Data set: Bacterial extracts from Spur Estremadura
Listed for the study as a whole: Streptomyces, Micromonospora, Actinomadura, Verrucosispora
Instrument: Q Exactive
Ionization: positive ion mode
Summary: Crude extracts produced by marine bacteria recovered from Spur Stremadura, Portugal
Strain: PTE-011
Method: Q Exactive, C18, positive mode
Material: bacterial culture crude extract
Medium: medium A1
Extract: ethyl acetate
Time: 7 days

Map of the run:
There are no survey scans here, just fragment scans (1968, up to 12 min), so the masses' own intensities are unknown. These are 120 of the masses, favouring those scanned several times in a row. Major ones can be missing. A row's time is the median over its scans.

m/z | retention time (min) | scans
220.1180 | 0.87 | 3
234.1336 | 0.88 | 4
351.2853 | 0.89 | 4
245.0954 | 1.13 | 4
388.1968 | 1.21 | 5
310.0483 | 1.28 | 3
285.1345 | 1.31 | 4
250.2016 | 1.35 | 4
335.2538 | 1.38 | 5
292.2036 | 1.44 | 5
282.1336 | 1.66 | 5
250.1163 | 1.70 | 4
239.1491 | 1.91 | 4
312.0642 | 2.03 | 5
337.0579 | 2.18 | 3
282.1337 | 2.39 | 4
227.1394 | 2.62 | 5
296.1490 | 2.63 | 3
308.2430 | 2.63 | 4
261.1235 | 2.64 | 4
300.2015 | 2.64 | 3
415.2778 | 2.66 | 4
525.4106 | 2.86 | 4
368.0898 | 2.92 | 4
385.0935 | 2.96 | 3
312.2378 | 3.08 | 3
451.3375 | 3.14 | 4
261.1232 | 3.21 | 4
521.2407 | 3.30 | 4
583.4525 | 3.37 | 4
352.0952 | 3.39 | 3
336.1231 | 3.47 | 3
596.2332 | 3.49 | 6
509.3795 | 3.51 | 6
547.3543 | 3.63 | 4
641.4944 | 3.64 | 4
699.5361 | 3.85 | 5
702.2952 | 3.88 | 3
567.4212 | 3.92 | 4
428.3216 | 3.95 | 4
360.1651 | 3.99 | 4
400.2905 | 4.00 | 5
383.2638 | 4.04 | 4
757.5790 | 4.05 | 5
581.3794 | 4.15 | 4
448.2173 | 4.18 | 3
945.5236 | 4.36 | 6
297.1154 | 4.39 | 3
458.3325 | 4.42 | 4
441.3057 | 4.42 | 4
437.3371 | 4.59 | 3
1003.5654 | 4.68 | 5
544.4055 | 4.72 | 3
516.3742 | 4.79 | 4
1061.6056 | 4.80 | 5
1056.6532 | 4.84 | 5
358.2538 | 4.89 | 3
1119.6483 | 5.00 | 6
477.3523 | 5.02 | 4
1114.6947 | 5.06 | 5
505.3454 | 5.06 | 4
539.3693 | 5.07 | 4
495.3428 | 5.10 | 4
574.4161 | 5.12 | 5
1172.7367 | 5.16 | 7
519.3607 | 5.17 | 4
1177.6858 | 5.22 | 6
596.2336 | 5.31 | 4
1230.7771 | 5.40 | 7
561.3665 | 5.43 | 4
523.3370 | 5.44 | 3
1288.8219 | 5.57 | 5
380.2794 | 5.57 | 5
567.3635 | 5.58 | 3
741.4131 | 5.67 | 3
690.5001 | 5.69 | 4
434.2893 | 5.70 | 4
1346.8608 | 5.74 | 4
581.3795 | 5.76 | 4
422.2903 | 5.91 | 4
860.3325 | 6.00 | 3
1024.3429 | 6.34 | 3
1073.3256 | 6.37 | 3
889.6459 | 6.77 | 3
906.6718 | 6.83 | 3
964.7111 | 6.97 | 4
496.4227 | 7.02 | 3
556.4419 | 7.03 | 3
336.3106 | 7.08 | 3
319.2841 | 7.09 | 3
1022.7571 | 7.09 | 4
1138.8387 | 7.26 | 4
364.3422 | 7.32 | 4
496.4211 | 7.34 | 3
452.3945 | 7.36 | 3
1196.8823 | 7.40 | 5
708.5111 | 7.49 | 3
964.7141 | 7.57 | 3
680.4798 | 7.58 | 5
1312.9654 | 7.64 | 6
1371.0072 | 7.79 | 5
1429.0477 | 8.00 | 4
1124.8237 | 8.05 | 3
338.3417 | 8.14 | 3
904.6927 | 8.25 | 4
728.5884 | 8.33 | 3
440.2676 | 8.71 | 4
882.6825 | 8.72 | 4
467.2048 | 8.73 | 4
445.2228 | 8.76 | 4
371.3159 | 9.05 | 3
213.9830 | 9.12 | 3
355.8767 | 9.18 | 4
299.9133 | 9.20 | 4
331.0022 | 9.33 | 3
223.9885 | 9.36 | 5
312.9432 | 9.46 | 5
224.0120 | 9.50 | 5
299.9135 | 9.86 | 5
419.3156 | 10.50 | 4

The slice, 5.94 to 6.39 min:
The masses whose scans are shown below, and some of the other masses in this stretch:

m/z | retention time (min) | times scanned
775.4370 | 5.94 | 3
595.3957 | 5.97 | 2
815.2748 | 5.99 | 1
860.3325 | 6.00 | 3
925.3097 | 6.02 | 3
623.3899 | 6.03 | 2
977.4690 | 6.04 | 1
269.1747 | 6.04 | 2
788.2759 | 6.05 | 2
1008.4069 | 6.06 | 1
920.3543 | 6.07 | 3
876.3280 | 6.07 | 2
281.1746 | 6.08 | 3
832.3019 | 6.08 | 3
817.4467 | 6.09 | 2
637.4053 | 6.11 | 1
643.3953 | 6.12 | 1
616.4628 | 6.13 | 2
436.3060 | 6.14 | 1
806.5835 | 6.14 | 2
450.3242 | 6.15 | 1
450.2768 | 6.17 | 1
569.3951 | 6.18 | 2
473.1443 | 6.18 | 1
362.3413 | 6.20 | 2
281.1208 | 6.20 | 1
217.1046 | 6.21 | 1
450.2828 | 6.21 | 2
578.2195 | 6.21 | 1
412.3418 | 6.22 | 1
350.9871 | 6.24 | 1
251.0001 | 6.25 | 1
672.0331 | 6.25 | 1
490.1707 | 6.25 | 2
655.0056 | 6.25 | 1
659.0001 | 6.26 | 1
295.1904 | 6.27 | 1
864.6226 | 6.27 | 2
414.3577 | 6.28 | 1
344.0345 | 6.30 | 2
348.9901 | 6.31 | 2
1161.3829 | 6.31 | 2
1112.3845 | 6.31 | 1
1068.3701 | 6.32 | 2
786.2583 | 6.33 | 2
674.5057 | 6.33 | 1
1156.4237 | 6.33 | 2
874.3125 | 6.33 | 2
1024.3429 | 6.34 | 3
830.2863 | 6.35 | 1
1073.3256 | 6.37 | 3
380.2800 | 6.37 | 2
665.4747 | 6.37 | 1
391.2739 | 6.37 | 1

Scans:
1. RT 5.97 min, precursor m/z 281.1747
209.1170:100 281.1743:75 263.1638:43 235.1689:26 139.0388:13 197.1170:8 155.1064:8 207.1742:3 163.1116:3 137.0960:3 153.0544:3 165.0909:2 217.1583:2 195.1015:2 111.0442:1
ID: C16H25O4+; most likely C16H24O4 as [M+H]+. No structure assigned. Class: Pyrans.
Structure candidates for C16H24O4 [M+H]+, most likely first: CCCCCc1cc(O)c(CCCCCC=O)c(=O)o1 (in silico): 0.11; CCCCCc1oc(=O)c(CC2OC2(C)C)c(O)c1C (in silico): 0.04; something else: 0.85
Assigned peaks: 281.1743 = C16H25O4+ precursor; 263.1638 = C16H23O3+ (H2O lost); 235.1689 = C15H23O2+ (CH2O2 lost); 209.1170 = C12H17O3+ (C4H8O lost); 197.1170 = C11H17O3+ (C5H8O lost); 155.1064 = C9H15O2+; 139.0388 = C7H7O3+

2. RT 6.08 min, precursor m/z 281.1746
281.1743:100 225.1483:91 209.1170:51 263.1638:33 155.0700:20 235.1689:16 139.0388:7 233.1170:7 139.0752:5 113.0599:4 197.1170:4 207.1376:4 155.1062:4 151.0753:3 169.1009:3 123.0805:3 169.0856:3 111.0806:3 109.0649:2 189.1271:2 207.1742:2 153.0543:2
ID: C16H25O4+; most likely C16H24O4 as [M+H]+. No structure assigned.
Assigned peaks: 281.1743 = C16H25O4+ precursor; 263.1638 = C16H23O3+ (H2O lost); 235.1689 = C15H23O2+ (CH2O2 lost); 233.1170 = C14H17O3+; 225.1483 = C13H21O3+ (C3H4O lost); 209.1170 = C12H17O3+ (C4H8O lost); 207.1376 = C13H19O2+ (C3H6O2 lost); 197.1170 = C11H17O3+ (C5H8O lost); 155.1062 = C9H15O2+; 155.0700 = C8H11O3+; 139.0752 = C8H11O2+; 139.0388 = C7H7O3+; 113.0599 = C6H9O2+

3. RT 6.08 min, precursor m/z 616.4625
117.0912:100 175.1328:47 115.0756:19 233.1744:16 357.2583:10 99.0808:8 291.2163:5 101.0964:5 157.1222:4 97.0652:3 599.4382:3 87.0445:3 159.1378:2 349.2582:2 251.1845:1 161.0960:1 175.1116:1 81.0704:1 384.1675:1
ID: PPG (10), CC(O)COC(C)COC(C)COC(C)COC(C)COC(C)COC(C)COC(C)COC(C)COC(C)CO or a close isomer (C30H62O11, [M+NH4]+).
Structure candidates for C30H62O11 [M+NH4]+, most likely first: PPG (10), CC(O)COC(C)COC(C)COC(C)COC(C)COC(C)COC(C)COC(C)COC(C)COC(C)CO: 0.48; CC(O)COC(C)COC(C)COC(C)COC(C)COCC(C)OCC(C)OCC(C)OCC(C)OCC(C)O: 0.10; something else: 0.42
Assigned peaks: 291.2163 = C15H31O5+; 233.1744 = C12H25O4+; 175.1328 = C9H19O3+; 157.1222 = C9H17O2+; 117.0912 = C6H13O2+; 115.0756 = C6H11O2+; 101.0964 = C6H13O+; 99.0808 = C6H11O+

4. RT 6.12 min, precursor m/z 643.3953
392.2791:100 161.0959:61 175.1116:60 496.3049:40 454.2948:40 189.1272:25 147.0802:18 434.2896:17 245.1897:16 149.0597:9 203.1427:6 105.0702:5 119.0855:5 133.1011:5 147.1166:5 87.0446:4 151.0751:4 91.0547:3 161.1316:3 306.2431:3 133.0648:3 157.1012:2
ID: Ion formula probably C36H55N2O8+.
Assigned peaks: 454.2948 = C28H40NO4+; 434.2896 = C25H40NO5+; 392.2791 = C23H38NO4+; 245.1897 = C17H25O+; 203.1427 = C14H19O+; 189.1272 = C13H17O+; 175.1116 = C12H15O+; 161.0959 = C11H13O+; 149.0597 = C9H9O2+; 147.1166 = C11H15+; 147.0802 = C10H11O+; 133.1011 = C10H13+; 119.0855 = C9H11+; 105.0702 = C8H9+

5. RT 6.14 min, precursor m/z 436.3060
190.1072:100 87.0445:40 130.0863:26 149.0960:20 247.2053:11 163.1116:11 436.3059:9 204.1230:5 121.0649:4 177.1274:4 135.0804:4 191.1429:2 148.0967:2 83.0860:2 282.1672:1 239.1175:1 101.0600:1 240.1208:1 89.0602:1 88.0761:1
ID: Ion formula probably C25H42NO5+. This ion alone may not settle the call.
Assigned peaks: 436.3059 = C25H42NO5+ precursor; 247.2053 = C17H27O+; 204.1230 = C9H18NO4+; 190.1072 = C8H16NO4+; 177.1274 = C12H17O+; 163.1116 = C11H15O+; 149.0960 = C10H13O+; 130.0863 = C6H12NO2+; 121.0649 = C8H9O+; 87.0445 = C4H7O2+

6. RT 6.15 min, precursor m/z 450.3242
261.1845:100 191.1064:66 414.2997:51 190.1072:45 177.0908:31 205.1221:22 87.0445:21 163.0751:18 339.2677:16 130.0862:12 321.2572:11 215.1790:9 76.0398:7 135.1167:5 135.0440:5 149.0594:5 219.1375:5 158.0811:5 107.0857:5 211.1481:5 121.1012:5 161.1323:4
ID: [M+H]+ of C26H43NO5; a weak lead is glycodeoxycholic acid, CC(CCC(=O)NCC(=O)O)C1CCC2C3CCC4CC(O)CCC4(C)C3CC(O)C12C or something close to it.
Assigned peaks: 414.2997 = C26H40NO3+ (2 H2O lost); 339.2677 = C24H35O+; 321.2572 = C24H33+; 261.1845 = C17H25O2+; 219.1375 = C14H19O2+; 215.1790 = C16H23+; 211.1481 = C16H19+; 205.1221 = C13H17O2+; 191.1064 = C12H15O2+; 190.1072 = C8H16NO4+; 177.0908 = C11H13O2+; 163.0751 = C10H11O2+; 161.1323 = C12H17+; 158.0811 = C7H12NO3+; 149.0594 = C9H9O2+; 135.1167 = C10H15+; 135.0440 = C8H7O2+; 130.0862 = C6H12NO2+; 121.1012 = C9H13+; 107.0857 = C8H11+; 87.0445 = C4H7O2+; 76.0398 = C2H6NO2+

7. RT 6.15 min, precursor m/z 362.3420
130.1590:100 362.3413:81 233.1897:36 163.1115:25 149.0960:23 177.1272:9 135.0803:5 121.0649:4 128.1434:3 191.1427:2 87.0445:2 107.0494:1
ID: C24H44NO+; most likely C24H43NO as [M+H]+. No structure assigned.
Assigned peaks: 362.3413 = C24H44NO+ precursor; 233.1897 = C16H25O+; 177.1272 = C12H17O+; 163.1115 = C11H15O+; 149.0960 = C10H13O+; 135.0803 = C9H11O+; 130.1590 = C8H20N+; 121.0649 = C8H9O+

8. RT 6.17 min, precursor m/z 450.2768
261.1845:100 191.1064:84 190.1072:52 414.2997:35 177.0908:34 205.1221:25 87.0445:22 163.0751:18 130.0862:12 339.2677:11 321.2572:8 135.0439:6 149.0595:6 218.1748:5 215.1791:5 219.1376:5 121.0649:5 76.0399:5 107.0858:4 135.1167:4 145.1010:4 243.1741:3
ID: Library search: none. Candidate ion formulas, none certain: C25H41NO4P+ 0.23. Small ions: 87.0445 C4H7O2+.

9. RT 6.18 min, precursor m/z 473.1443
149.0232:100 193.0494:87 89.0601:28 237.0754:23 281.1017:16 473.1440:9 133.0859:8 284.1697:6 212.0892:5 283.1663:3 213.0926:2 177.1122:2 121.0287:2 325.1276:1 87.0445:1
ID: [M+H]+ of C24H24O10; a weak lead is O=C1OCCOCCOC(=O)c2ccccc2C(=O)OCCOCCOC(=O)c2ccccc21 or something close to it.
Structure candidates for C24H24O10 [M+H]+, most likely first: O=C1OCCOCCOC(=O)c2ccccc2C(=O)OCCOCCOC(=O)c2ccccc21: 0.26; O=C1OCCOCCOC(=O)c2ccc(cc2)C(=O)OCCOCCOC(=O)c2ccc1cc2: 0.10; something else: 0.64
Assigned peaks: 473.1440 = C24H25O10+ precursor; 281.1017 = C14H17O6+; 237.0754 = C12H13O5+; 193.0494 = C10H9O4+; 149.0232 = C8H5O3+; 133.0859 = C6H13O3+; 89.0601 = C4H9O2+

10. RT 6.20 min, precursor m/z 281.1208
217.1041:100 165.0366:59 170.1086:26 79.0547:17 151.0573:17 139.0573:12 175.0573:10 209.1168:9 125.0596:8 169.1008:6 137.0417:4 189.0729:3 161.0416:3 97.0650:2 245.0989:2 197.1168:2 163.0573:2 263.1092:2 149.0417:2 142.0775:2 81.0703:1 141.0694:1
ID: Ion formula probably C15H21O3S+.
Structure candidates for C15H20O3S [M+H]+, most likely first: 2-(4-hydroxy-2,3-dihydrothiochromen-4-yl)hexanoic acid, CCCCC(C(=O)O)C1(O)CCSc2ccccc21: 0.11; something else: 0.89
Assigned peaks: 217.1041 = C14H17S+ (CH2O2 + H2O lost); 209.1168 = C12H17O3+ (C3H4S lost); 175.0573 = C11H11S+; 170.1086 = C13H14+•; 169.1008 = C13H13+; 165.0366 = C9H9OS+; 151.0573 = C9H11S+; 139.0573 = C8H11S+; 137.0417 = C8H9S+; 125.0596 = C7H9O2+; 79.0547 = C6H7+

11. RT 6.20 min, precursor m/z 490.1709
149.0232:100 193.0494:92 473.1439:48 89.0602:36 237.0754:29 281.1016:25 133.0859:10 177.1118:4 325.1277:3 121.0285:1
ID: Comes out with scan 9, and the two masses fit one molecule, C24H24O10, as [M+H]+ there and [M+NH4]+ here. That would make the ion C24H28NO10+.
Assigned peaks: 473.1439 = C24H25O10+ (NH3 lost); 281.1016 = C14H17O6+; 237.0754 = C12H13O5+; 193.0494 = C10H9O4+; 149.0232 = C8H5O3+; 133.0859 = C6H13O3+; 89.0602 = C4H9O2+

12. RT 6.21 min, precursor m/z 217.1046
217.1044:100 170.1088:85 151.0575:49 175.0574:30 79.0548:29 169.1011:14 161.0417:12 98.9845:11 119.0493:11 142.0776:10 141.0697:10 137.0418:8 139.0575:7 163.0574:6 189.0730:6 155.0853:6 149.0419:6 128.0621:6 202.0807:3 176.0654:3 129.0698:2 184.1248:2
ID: Ion formula probably C14H17S+.
Assigned peaks: 217.1044 = C14H17S+ precursor; 189.0730 = C12H13S+ (C2H4 lost); 175.0574 = C11H11S+ (C3H6 lost); 170.1088 = C13H14+•; 169.1011 = C13H13+ (CH4S lost); 163.0574 = C10H11S+ (C4H6 lost); 161.0417 = C10H9S+ (C4H8 lost); 155.0853 = C12H11+ (C2H6S lost); 151.0575 = C9H11S+ (C5H6 lost); 149.0419 = C9H9S+ (C5H8 lost); 142.0776 = C11H10+•; 141.0697 = C11H9+ (C3H8S lost); 139.0575 = C8H11S+ (C6H6 lost); 137.0418 = C8H9S+ (C6H8 lost); 79.0548 = C6H7+

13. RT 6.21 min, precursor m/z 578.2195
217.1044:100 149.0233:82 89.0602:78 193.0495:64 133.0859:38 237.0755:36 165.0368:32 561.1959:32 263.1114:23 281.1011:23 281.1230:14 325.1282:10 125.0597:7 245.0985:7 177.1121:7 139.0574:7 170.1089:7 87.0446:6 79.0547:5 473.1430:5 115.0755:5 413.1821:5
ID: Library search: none. Candidate ion formulas, none certain: C24H40N3O9S2+ 0.19. Losses from the precursor: NH3 to 561.1959. Small ions: 133.0859 C6H13O3+, 125.0597 C7H9O2+, 115.0755 C6H11O2+, 89.0602 C4H9O2+, 87.0446 C4H7O2+, 79.0547 C6H7+. Commonly read as 133.0859 (polyethylene glycol unit), 89.0602 (polyethylene glycol unit), though other structures fit.

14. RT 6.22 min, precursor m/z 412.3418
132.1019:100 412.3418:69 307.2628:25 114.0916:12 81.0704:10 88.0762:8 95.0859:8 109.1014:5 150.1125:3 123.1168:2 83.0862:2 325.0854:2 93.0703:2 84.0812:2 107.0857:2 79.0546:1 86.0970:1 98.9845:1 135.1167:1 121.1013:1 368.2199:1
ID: Ion formula C24H46NO4+; adduct and structure open.
Assigned peaks: 412.3418 = C24H46NO4+ precursor; 307.2628 = C20H35O2+; 132.1019 = C6H14NO2+; 114.0916 = C6H12NO+; 109.1014 = C8H13+; 95.0859 = C7H11+; 88.0762 = C4H10NO+; 81.0704 = C6H9+

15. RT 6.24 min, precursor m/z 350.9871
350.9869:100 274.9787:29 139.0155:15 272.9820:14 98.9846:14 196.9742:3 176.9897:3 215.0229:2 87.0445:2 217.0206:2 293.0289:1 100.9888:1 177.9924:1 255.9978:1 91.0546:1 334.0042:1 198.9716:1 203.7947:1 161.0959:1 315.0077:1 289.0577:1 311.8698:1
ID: Ion formula probably C9H18Cl3NaO4P+. The selected precursor is its M+2 isotope peak.

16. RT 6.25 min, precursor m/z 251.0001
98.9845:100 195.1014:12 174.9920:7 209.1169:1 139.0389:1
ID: Ion formula C6H14Cl2O4P+; adduct and structure open.

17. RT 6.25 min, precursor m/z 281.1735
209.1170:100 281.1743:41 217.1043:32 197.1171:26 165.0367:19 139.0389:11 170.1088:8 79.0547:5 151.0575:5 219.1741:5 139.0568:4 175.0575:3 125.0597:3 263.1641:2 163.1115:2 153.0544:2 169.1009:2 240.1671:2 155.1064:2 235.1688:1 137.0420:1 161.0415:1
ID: C16H25O4+; most likely C16H24O4 as [M+H]+. No structure assigned. This scan alone may not settle the call.
Assigned peaks: 281.1743 = C16H25O4+ precursor; 219.1741 = C15H23O+ (CH2O3 lost); 209.1170 = C12H17O3+ (C4H8O lost); 197.1171 = C11H17O3+ (C5H8O lost); 139.0389 = C7H7O3+; 79.0547 = C6H7+

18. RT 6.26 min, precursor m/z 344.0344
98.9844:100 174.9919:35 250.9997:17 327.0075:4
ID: C9H22Cl3NO4P+; most likely C9H18Cl3O4P as [M+NH4]+. No structure assigned.
Assigned peaks: 250.9997 = C6H14Cl2O4P+ (C3H8ClN lost)

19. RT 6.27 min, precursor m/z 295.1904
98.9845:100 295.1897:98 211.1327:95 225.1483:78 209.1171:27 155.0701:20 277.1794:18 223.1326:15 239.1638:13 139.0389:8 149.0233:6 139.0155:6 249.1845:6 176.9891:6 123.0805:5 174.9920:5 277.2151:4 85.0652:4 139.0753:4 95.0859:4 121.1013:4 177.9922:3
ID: C17H27O4+; most likely C17H26O4 as [M+H]+. No structure assigned.
Assigned peaks: 295.1897 = C17H27O4+ precursor; 277.1794 = C17H25O3+ (H2O lost); 249.1845 = C16H25O2+ (CH2O2 lost); 239.1638 = C14H23O3+ (C3H4O lost); 225.1483 = C13H21O3+ (C4H6O lost); 223.1326 = C13H19O3+ (C4H8O lost); 211.1327 = C12H19O3+ (C5H8O lost); 209.1171 = C12H17O3+ (C5H10O lost); 155.0701 = C8H11O3+; 149.0233 = C8H5O3+; 139.0389 = C7H7O3+; 123.0805 = C8H11O+; 85.0652 = C5H9O+

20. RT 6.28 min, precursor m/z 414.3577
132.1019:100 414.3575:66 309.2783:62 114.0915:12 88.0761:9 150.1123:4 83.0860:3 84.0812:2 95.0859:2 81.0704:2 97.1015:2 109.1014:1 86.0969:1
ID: Ion formula C24H48NO4+; adduct and structure open.
Assigned peaks: 414.3575 = C24H48NO4+ precursor; 309.2783 = C20H37O2+; 150.1123 = C6H16NO3+; 132.1019 = C6H14NO2+; 114.0915 = C6H12NO+; 88.0761 = C4H10NO+

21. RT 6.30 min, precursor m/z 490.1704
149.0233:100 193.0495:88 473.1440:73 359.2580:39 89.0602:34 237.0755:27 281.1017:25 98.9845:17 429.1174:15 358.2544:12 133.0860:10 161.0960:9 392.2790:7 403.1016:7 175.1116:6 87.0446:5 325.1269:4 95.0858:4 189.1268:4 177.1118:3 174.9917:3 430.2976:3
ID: Comes out with scan 9, and the two masses fit one molecule, C24H24O10, as [M+H]+ there and [M+NH4]+ here. So this ion is probably C24H28NO10+.
Assigned peaks: 473.1440 = C24H25O10+ (NH3 lost); 429.1174 = C22H21O9+ (C2H7NO lost); 281.1017 = C14H17O6+; 237.0755 = C12H13O5+; 193.0495 = C10H9O4+; 175.1116 = C12H15O+; 161.0960 = C11H13O+; 149.0233 = C8H5O3+; 133.0860 = C6H13O3+; 95.0858 = C7H11+; 89.0602 = C4H9O2+; 87.0446 = C4H7O2+

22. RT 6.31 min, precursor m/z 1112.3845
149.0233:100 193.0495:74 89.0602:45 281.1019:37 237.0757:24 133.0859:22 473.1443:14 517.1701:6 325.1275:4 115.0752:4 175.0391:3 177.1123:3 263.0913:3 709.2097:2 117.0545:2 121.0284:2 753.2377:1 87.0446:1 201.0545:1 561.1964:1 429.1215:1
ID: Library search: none. No confident formula. Small ions: 133.0859 C6H13O3+, 89.0602 C4H9O2+. Commonly read as 133.0859 (polyethylene glycol unit), 89.0602 (polyethylene glycol unit), though other structures fit.

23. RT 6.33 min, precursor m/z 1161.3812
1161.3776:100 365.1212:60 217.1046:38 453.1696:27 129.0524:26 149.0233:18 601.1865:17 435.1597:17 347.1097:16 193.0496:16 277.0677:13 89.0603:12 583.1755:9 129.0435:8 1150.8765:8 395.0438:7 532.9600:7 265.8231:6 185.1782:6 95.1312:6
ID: C56H66NaO25+; most likely C56H66O25 as [M+Na]+. No structure assigned. This ion alone may not settle the call.
Assigned peaks: 1161.3776 = C56H66NaO25+ precursor; 435.1597 = C29H23O4+; 395.0438 = C11H16NaO14+; 365.1212 = C16H22NaO8+; 347.1097 = C16H20NaO7+; 217.1046 = C8H18NaO5+; 193.0496 = C10H9O4+; 149.0233 = C8H5O3+; 129.0524 = C4H10NaO3+; 89.0603 = C4H9O2+

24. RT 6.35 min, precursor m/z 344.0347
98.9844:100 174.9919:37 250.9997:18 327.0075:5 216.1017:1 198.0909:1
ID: C9H22Cl3NO4P+; most likely C9H18Cl3O4P as [M+NH4]+. No structure assigned.
Assigned peaks: 327.0075 = C9H19Cl3O4P+ (NH3 lost); 250.9997 = C6H14Cl2O4P+ (C3H8ClN lost)

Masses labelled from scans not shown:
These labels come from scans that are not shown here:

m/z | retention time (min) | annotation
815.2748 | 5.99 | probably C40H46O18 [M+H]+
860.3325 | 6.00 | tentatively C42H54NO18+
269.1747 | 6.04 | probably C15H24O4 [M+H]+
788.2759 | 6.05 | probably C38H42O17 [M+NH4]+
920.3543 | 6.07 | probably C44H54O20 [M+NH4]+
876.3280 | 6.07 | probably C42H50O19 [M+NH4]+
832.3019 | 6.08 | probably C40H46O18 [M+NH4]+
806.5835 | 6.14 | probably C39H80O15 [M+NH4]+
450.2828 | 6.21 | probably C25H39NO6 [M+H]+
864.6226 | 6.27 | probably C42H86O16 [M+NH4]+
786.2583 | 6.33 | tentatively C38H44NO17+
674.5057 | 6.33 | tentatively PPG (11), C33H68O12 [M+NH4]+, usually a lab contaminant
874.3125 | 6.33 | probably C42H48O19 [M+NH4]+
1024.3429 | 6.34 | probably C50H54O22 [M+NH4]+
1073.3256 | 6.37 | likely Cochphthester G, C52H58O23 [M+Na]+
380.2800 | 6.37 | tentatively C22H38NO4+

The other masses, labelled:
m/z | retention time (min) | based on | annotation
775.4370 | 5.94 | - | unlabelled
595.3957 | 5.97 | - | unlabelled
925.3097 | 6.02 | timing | probably [M+Na]+ of the molecule that gives 920.3543 (C44H54O20)
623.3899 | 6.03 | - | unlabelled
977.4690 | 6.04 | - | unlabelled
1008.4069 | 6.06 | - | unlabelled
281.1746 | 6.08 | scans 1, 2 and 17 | probably C16H24O4 [M+H]+
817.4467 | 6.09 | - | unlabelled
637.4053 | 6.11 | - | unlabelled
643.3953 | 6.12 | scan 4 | tentatively C36H55N2O8+
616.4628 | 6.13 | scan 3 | PPG (10) or an isomer, C30H62O11 [M+NH4]+, usually a lab contaminant
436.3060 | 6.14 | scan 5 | tentatively C25H42NO5+
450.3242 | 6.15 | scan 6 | tentatively glycodeoxycholic acid or an isomer, C26H43NO5 [M+H]+
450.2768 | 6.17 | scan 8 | unlabelled
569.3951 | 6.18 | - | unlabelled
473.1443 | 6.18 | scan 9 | tentatively O=C1OCCOCCOC(=O)c2ccccc2C(=O)OCCOCCOC(=O)c2ccccc21 or an isomer, C24H24O10 [M+H]+, usually a lab contaminant
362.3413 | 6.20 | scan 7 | probably C24H43NO [M+H]+
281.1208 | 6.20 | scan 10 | tentatively C15H21O3S+
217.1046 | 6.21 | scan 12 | tentatively C14H17S+
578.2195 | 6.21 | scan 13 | unlabelled
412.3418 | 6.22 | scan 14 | C24H46NO4+
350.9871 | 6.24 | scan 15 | perhaps an isotope peak of C9H18Cl3NaO4P+
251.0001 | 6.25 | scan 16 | probably C6H14Cl2O4P+
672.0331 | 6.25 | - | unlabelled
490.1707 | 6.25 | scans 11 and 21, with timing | probably [M+NH4]+ of the molecule that gives 473.1443 (C24H24O10), usually a lab contaminant
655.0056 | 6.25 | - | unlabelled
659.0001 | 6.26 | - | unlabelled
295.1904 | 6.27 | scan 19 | probably C17H26O4 [M+H]+
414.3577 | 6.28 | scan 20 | C24H48NO4+
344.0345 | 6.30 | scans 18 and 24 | probably C9H18Cl3O4P [M+NH4]+
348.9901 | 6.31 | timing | probably [M+Na]+ of the molecule that gives 344.0345 (C9H18Cl3O4P)
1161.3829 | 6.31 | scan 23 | probably C56H66O25 [M+Na]+
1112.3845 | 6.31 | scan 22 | unlabelled
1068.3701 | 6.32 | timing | probably [M+NH4]+ of the molecule that gives 1073.3256 (likely Cochphthester G)
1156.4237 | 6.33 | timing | probably [M+NH4]+ of the molecule that gives 1161.3829 (C56H66O25)
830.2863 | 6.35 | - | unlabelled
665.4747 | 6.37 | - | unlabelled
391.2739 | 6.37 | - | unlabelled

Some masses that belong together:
- At 6.07 min, 2 masses probably come from one molecule, C44H54O20: 920.3543 [M+NH4]+ and 925.3097 [M+Na]+.
- At 6.18 min, 2 masses probably come from one molecule, tentatively O=C1OCCOCCOC(=O)c2ccccc2C(=O)OCCOCCOC(=O)c2ccccc21 or an isomer (C24H24O10), usually a lab contaminant: 473.1443 [M+H]+ and 490.1707 [M+NH4]+.
- At 6.30 min, 2 masses probably come from one molecule, C9H18Cl3O4P: 344.0345 [M+NH4]+ and 348.9901 [M+Na]+.
- At 6.31 min, 2 masses probably come from one molecule, C56H66O25: 1161.3829 [M+Na]+ and 1156.4237 [M+NH4]+.
- At 6.37 min, 2 masses probably come from one molecule, likely Cochphthester G (C52H58O23): 1073.3256 [M+Na]+ and 1068.3701 [M+NH4]+.